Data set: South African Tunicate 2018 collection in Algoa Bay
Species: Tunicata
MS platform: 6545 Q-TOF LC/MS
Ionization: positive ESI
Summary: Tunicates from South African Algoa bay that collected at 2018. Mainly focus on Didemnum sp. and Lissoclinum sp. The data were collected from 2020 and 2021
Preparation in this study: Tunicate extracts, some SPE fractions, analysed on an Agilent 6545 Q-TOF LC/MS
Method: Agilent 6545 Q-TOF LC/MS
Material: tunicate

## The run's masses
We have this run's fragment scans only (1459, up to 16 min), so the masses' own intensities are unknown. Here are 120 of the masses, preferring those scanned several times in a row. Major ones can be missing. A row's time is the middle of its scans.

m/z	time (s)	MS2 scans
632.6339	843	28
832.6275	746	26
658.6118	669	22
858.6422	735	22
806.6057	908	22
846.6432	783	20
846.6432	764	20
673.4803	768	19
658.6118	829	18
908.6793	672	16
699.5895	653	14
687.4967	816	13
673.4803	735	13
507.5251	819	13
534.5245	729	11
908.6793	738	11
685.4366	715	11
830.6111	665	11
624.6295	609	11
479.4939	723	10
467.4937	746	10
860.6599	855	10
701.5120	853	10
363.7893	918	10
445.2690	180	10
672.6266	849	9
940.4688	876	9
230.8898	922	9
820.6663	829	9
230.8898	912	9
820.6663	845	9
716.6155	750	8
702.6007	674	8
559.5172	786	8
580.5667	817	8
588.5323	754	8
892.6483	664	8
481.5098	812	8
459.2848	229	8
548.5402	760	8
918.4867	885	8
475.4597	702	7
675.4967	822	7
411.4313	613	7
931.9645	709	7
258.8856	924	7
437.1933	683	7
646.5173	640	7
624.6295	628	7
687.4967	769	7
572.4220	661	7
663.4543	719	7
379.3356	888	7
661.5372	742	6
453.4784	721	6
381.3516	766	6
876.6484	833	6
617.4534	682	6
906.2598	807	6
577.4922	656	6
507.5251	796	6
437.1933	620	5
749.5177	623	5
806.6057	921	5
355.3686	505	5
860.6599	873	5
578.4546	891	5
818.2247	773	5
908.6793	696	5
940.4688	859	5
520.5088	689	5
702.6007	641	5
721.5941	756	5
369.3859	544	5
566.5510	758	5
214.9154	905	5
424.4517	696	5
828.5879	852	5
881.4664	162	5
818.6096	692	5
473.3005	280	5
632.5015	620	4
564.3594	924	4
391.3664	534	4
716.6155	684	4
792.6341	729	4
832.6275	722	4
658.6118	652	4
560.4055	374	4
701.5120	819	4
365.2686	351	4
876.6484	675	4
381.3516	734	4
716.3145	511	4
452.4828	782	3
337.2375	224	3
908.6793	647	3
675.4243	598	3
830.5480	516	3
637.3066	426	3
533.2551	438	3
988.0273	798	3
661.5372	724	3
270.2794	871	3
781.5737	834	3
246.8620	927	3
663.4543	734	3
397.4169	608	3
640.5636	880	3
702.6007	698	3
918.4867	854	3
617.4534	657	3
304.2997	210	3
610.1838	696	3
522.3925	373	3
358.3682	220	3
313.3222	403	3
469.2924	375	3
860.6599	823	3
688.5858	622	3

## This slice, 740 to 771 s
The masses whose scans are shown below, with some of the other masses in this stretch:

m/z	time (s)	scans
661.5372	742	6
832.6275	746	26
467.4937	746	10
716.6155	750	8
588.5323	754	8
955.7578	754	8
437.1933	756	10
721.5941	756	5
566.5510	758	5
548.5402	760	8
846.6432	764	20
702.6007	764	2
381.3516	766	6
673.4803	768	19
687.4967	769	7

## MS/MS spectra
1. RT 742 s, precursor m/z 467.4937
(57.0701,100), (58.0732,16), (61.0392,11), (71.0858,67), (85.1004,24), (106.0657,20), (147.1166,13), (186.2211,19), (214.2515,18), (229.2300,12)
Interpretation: Composition C30H63N2O+; not identified further. Estimated probability 1.00.
Assigned peaks:
57.0701 C4H9+
71.0858 C5H11+
85.1004 C6H13+
147.1166 C11H15+
186.2211 C12H28N+
214.2515 C14H32N+

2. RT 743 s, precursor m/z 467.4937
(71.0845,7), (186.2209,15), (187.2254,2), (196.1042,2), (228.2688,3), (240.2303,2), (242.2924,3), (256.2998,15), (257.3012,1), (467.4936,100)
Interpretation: Composition C30H63N2O+; not identified further. Estimated probability 0.99.
Assigned peaks:
71.0845 C5H11+
186.2209 C12H28N+
228.2688 C15H34N+
256.2998 C17H38N+
467.4936 precursor

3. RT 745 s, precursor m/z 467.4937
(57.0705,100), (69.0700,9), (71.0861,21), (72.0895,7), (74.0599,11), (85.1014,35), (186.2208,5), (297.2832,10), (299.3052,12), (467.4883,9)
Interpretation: Composition C30H63N2O+; not identified further. Estimated probability 1.00.
Assigned peaks:
57.0705 C4H9+
69.0700 C5H9+
71.0861 C5H11+
74.0599 C3H8NO+
85.1014 C6H13+
186.2208 C12H28N+
299.3052 C18H39N2O+
467.4883 precursor

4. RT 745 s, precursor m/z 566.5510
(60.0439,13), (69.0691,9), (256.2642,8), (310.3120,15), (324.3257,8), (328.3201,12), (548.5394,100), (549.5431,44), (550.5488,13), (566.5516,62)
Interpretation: Ion C36H72NO3+, likely [M+H]+ of C36H71NO3; structure open. Estimated probability 0.95.
Assigned peaks:
60.0439 C2H6NO+
69.0691 C5H9+
256.2642 C16H34NO+
324.3257 C21H42NO+
328.3201 C20H42NO2+
548.5394 C36H70NO2+
566.5516 precursor

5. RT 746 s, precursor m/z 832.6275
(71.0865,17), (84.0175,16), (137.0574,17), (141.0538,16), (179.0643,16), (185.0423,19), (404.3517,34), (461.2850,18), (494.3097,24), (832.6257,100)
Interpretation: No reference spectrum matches. No confident formula.

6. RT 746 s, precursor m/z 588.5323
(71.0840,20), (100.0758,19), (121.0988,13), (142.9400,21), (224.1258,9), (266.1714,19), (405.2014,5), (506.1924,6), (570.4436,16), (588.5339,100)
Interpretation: Elutes with scan 4, and the two masses fit one molecule, C36H71NO3, as [M+H]+ there and [M+Na]+ here. So this ion is probably C36H71NNaO3+.

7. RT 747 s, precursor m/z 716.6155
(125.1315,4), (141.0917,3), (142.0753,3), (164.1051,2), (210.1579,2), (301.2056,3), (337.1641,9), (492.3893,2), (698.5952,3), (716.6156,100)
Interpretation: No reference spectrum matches. No confident formula. Low-mass fragments fit 141.0917 C8H13O2+, 125.1315 C9H17+.

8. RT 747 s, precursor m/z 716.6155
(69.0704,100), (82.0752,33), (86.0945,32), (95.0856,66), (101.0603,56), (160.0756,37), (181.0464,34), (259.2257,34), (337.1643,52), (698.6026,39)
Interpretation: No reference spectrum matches. Ranked ion formulas (unconfirmed): C43H83NNaO5+, score 0.10. Mass differences fit H2O to 698.6026. Low-mass fragments fit 101.0603 C5H9O2+, 95.0856 C7H11+, 69.0704 C5H9+.

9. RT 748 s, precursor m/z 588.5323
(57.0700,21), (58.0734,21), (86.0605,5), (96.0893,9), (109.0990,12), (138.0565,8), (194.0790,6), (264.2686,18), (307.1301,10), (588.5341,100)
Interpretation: Appears at about the same time as scan 4, and together they fit one molecule, C36H71NO3, as [M+H]+ there and [M+Na]+ here. Tentatively the lipid Cer 36:1;O2 (C36H71NO3, [M+Na]+). This ion alone may not settle the call. Estimated probability 0.84.
Assigned peaks:
57.0700 C4H9+
86.0605 C4H8NO+
194.0790 C8H13NNaO3+
264.2686 C18H34N+
588.5341 precursor

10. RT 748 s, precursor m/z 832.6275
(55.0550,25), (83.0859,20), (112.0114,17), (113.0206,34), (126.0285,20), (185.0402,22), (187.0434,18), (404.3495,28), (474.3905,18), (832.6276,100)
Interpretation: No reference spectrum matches. No confident formula. Low-mass fragments fit 83.0859 C6H11+, 55.0550 C4H7+.

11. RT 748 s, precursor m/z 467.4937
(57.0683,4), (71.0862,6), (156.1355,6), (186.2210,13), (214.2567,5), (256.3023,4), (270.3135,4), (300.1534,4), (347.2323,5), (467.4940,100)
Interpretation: Best ion formula, uncertain: C30H63N2O+.

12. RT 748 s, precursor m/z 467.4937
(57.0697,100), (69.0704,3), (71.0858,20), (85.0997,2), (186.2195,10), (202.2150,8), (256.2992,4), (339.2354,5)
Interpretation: Composition C30H63N2O+; not identified further. Estimated probability 1.00.
Assigned peaks:
57.0697 C4H9+
71.0858 C5H11+
202.2150 C12H28NO+

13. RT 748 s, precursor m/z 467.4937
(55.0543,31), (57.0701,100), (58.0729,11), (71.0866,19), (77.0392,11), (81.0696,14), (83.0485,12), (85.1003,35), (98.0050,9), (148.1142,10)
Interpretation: Composition C30H63N2O+; not identified further. Estimated probability 1.00.
Assigned peaks:
55.0543 C4H7+
57.0701 C4H9+
77.0392 C6H5+
81.0696 C6H9+
83.0485 C5H7O+
85.1003 C6H13+

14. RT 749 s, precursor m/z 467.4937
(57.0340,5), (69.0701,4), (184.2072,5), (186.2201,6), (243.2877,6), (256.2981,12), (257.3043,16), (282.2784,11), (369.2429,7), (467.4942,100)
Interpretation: Composition C30H63N2O+; not identified further. A better scan would help confirm this.

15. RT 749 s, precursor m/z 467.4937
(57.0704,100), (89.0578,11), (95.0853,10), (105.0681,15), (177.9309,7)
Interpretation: Composition C30H63N2O+; not identified further. Estimated probability 0.93.
Assigned peaks:
57.0704 C4H9+
95.0853 C7H11+

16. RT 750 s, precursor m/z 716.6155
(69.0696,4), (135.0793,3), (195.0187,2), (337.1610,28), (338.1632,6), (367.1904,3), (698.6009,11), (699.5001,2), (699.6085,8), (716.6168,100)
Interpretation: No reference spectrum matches. No confident formula. Mass differences fit H2O to 698.6009. Low-mass fragments fit 69.0696 C5H9+.

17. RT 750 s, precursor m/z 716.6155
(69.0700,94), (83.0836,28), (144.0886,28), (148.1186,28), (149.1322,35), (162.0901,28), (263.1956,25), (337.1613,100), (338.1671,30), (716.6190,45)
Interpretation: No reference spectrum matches. No confident formula. Low-mass fragments fit 149.1322 C11H17+, 69.0700 C5H9+.

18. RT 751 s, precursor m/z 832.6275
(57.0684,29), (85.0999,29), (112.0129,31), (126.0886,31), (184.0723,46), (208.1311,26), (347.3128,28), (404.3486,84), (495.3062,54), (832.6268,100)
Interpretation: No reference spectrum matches. No confident formula.

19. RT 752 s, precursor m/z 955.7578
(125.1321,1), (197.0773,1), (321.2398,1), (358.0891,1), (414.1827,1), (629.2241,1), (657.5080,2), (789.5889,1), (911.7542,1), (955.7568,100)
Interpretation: Best ion formula, uncertain: C57H104NaO9+.
Assigned peaks:
125.1321 C9H17+
197.0773 C8H14NaO4+
321.2398 C18H34NaO3+
955.7568 precursor

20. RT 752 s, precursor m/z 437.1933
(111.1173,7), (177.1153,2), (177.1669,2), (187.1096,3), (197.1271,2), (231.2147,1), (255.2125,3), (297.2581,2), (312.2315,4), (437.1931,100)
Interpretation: Best ion formula, uncertain: C24H30NaO6+. A better scan would help confirm this.

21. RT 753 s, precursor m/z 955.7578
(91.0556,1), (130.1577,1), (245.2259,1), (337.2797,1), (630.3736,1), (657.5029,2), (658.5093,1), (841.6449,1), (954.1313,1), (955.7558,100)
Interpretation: Best ion formula, uncertain: C57H104NaO9+.

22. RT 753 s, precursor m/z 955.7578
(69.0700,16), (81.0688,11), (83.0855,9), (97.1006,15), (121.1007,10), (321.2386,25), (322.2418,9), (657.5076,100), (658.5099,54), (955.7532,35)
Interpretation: Best ion formula, uncertain: C57H104NaO9+.
Assigned peaks:
69.0700 C5H9+
81.0688 C6H9+
83.0855 C6H11+
97.1006 C7H13+
121.1007 C9H13+
321.2386 C18H34NaO3+
658.5099 C39H71NaO6+•
955.7532 precursor

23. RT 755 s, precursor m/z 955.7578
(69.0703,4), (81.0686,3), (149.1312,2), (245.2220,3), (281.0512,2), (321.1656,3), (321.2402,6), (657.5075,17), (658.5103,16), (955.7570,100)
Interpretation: Ion C57H104NaO9+, likely [M+Na]+ of C57H104O9; structure open. Estimated probability 0.91.
Assigned peaks:
69.0703 C5H9+
149.1312 C11H17+
321.1656 C16H26NaO5+
658.5103 C39H71NaO6+•
955.7570 precursor

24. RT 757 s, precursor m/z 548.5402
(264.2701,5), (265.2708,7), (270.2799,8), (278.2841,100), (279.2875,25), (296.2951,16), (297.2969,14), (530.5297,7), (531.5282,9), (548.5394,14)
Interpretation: Comes out with scan 4, and together they fit one molecule, C36H71NO3, as [M+H]+ there and [M+H-H2O]+ here. That would make the ion C36H70NO2+.
Assigned peaks:
270.2799 C17H36NO+
278.2841 C19H36N+
296.2951 C19H38NO+
530.5297 C36H68NO+
548.5394 precursor

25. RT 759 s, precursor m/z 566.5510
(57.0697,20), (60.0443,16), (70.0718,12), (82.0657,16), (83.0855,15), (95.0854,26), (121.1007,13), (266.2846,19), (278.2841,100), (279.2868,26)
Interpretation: Appears at about the same time as scan 9, and together they fit one molecule, C36H71NO3, as [M+Na]+ there and [M+H]+ here. So this ion is probably C36H72NO3+.
Assigned peaks:
57.0697 C4H9+
60.0443 C2H6NO+
82.0657 C5H8N+
83.0855 C6H11+
95.0854 C7H11+
121.1007 C9H13+
266.2846 C18H36N+
278.2841 C19H36N+

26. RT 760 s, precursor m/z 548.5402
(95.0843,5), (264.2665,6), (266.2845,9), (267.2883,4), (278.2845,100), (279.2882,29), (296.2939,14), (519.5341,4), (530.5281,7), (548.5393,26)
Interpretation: This mass peaks at the same time as that of scan 4, and together they fit one molecule, C36H71NO3, as [M+H]+ there and [M+H-H2O]+ here. So this ion is probably C36H70NO2+.
Assigned peaks:
266.2845 C18H36N+
278.2845 C19H36N+
296.2939 C19H38NO+
530.5281 C36H68NO+
548.5393 precursor

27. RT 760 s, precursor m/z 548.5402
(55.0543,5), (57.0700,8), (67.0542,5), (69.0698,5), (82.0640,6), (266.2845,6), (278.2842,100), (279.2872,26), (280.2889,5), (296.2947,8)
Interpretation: This mass peaks at the same time as that of scan 4, and together they fit one molecule, C36H71NO3, as [M+H]+ there and [M+H-H2O]+ here. That would make the ion C36H70NO2+.
Assigned peaks:
55.0543 C4H7+
57.0700 C4H9+
67.0542 C5H7+
69.0698 C5H9+
82.0640 C5H8N+
266.2845 C18H36N+
278.2842 C19H36N+
296.2947 C19H38NO+

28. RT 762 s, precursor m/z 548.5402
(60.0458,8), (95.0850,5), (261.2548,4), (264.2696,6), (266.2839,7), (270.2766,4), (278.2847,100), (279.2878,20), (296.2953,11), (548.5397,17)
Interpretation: This mass peaks at the same time as that of scan 4, and the two masses fit one molecule, C36H71NO3, as [M+H]+ there and [M+H-H2O]+ here. So this ion is probably C36H70NO2+.
Assigned peaks:
95.0850 C7H11+
264.2696 C18H34N+
266.2839 C18H36N+
278.2847 C19H36N+
296.2953 C19H38NO+
548.5397 precursor

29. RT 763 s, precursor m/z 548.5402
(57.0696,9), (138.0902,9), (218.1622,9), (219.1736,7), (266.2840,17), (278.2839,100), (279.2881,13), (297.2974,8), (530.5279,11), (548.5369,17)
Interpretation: This mass peaks at the same time as that of scan 4, and the two masses fit one molecule, C36H71NO3, as [M+H]+ there and [M+H-H2O]+ here. That would make the ion C36H70NO2+.
Assigned peaks:
57.0696 C4H9+
138.0902 C8H12NO+
219.1736 C15H23O+
266.2840 C18H36N+
278.2839 C19H36N+
530.5279 C36H68NO+
548.5369 precursor

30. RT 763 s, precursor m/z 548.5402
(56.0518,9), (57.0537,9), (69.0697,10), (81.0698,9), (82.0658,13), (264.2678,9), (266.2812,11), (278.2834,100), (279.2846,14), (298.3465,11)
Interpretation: This mass peaks at the same time as that of scan 4, and together they fit one molecule, C36H71NO3, as [M+H]+ there and [M+H-H2O]+ here. The ion is then C36H70NO2+.
Assigned peaks:
69.0697 C5H9+
81.0698 C6H9+
82.0658 C5H8N+
264.2678 C18H34N+
278.2834 C19H36N+
298.3465 C20H44N+

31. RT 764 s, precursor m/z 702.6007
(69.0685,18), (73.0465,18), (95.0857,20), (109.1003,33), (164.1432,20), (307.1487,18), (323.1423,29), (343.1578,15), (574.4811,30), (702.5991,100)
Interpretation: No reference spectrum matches. No confident formula. Low-mass fragments fit 164.1432 C11H18N+, 109.1003 C8H13+, 95.0857 C7H11+.

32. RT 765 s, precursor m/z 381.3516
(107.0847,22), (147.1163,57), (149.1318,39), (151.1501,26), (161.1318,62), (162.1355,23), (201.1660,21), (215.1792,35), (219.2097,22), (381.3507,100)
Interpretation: Composition C28H45+; not identified further. Estimated probability 0.91.
Assigned peaks:
107.0847 C8H11+
147.1163 C11H15+
149.1318 C11H17+
161.1318 C12H17+
215.1792 C16H23+
219.2097 C16H27+
381.3507 precursor

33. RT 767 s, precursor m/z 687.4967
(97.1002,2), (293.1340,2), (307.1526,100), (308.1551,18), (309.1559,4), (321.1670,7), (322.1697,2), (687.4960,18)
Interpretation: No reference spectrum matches. Ranked ion formulas (unconfirmed): C37H71N2O7S+, score 0.17.

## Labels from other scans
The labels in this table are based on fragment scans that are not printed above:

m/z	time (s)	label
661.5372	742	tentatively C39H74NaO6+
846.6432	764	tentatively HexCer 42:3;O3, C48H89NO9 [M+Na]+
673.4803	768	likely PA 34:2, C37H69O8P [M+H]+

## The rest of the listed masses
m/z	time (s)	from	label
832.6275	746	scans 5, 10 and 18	unknown
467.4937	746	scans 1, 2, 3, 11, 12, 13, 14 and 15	C30H63N2O+
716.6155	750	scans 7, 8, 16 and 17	unknown
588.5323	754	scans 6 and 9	tentatively Cer 36:1;O2, C36H71NO3 [M+Na]+
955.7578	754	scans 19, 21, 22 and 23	probably C57H104O9 [M+Na]+
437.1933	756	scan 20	tentatively C24H30NaO6+
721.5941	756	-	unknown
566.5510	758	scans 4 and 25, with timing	probably [M+H]+ of the molecule that gives 588.5323 (tentatively Cer 36:1;O2)
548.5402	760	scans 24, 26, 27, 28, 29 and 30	probably C36H71NO3 [M+H-H2O]+
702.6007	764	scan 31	unknown
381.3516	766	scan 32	C28H45+
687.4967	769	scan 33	unknown

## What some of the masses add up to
- At 754 s, 2 masses probably come from one molecule, tentatively Cer 36:1;O2 (C36H71NO3): 588.5323 [M+Na]+ and 566.5510 [M+H]+.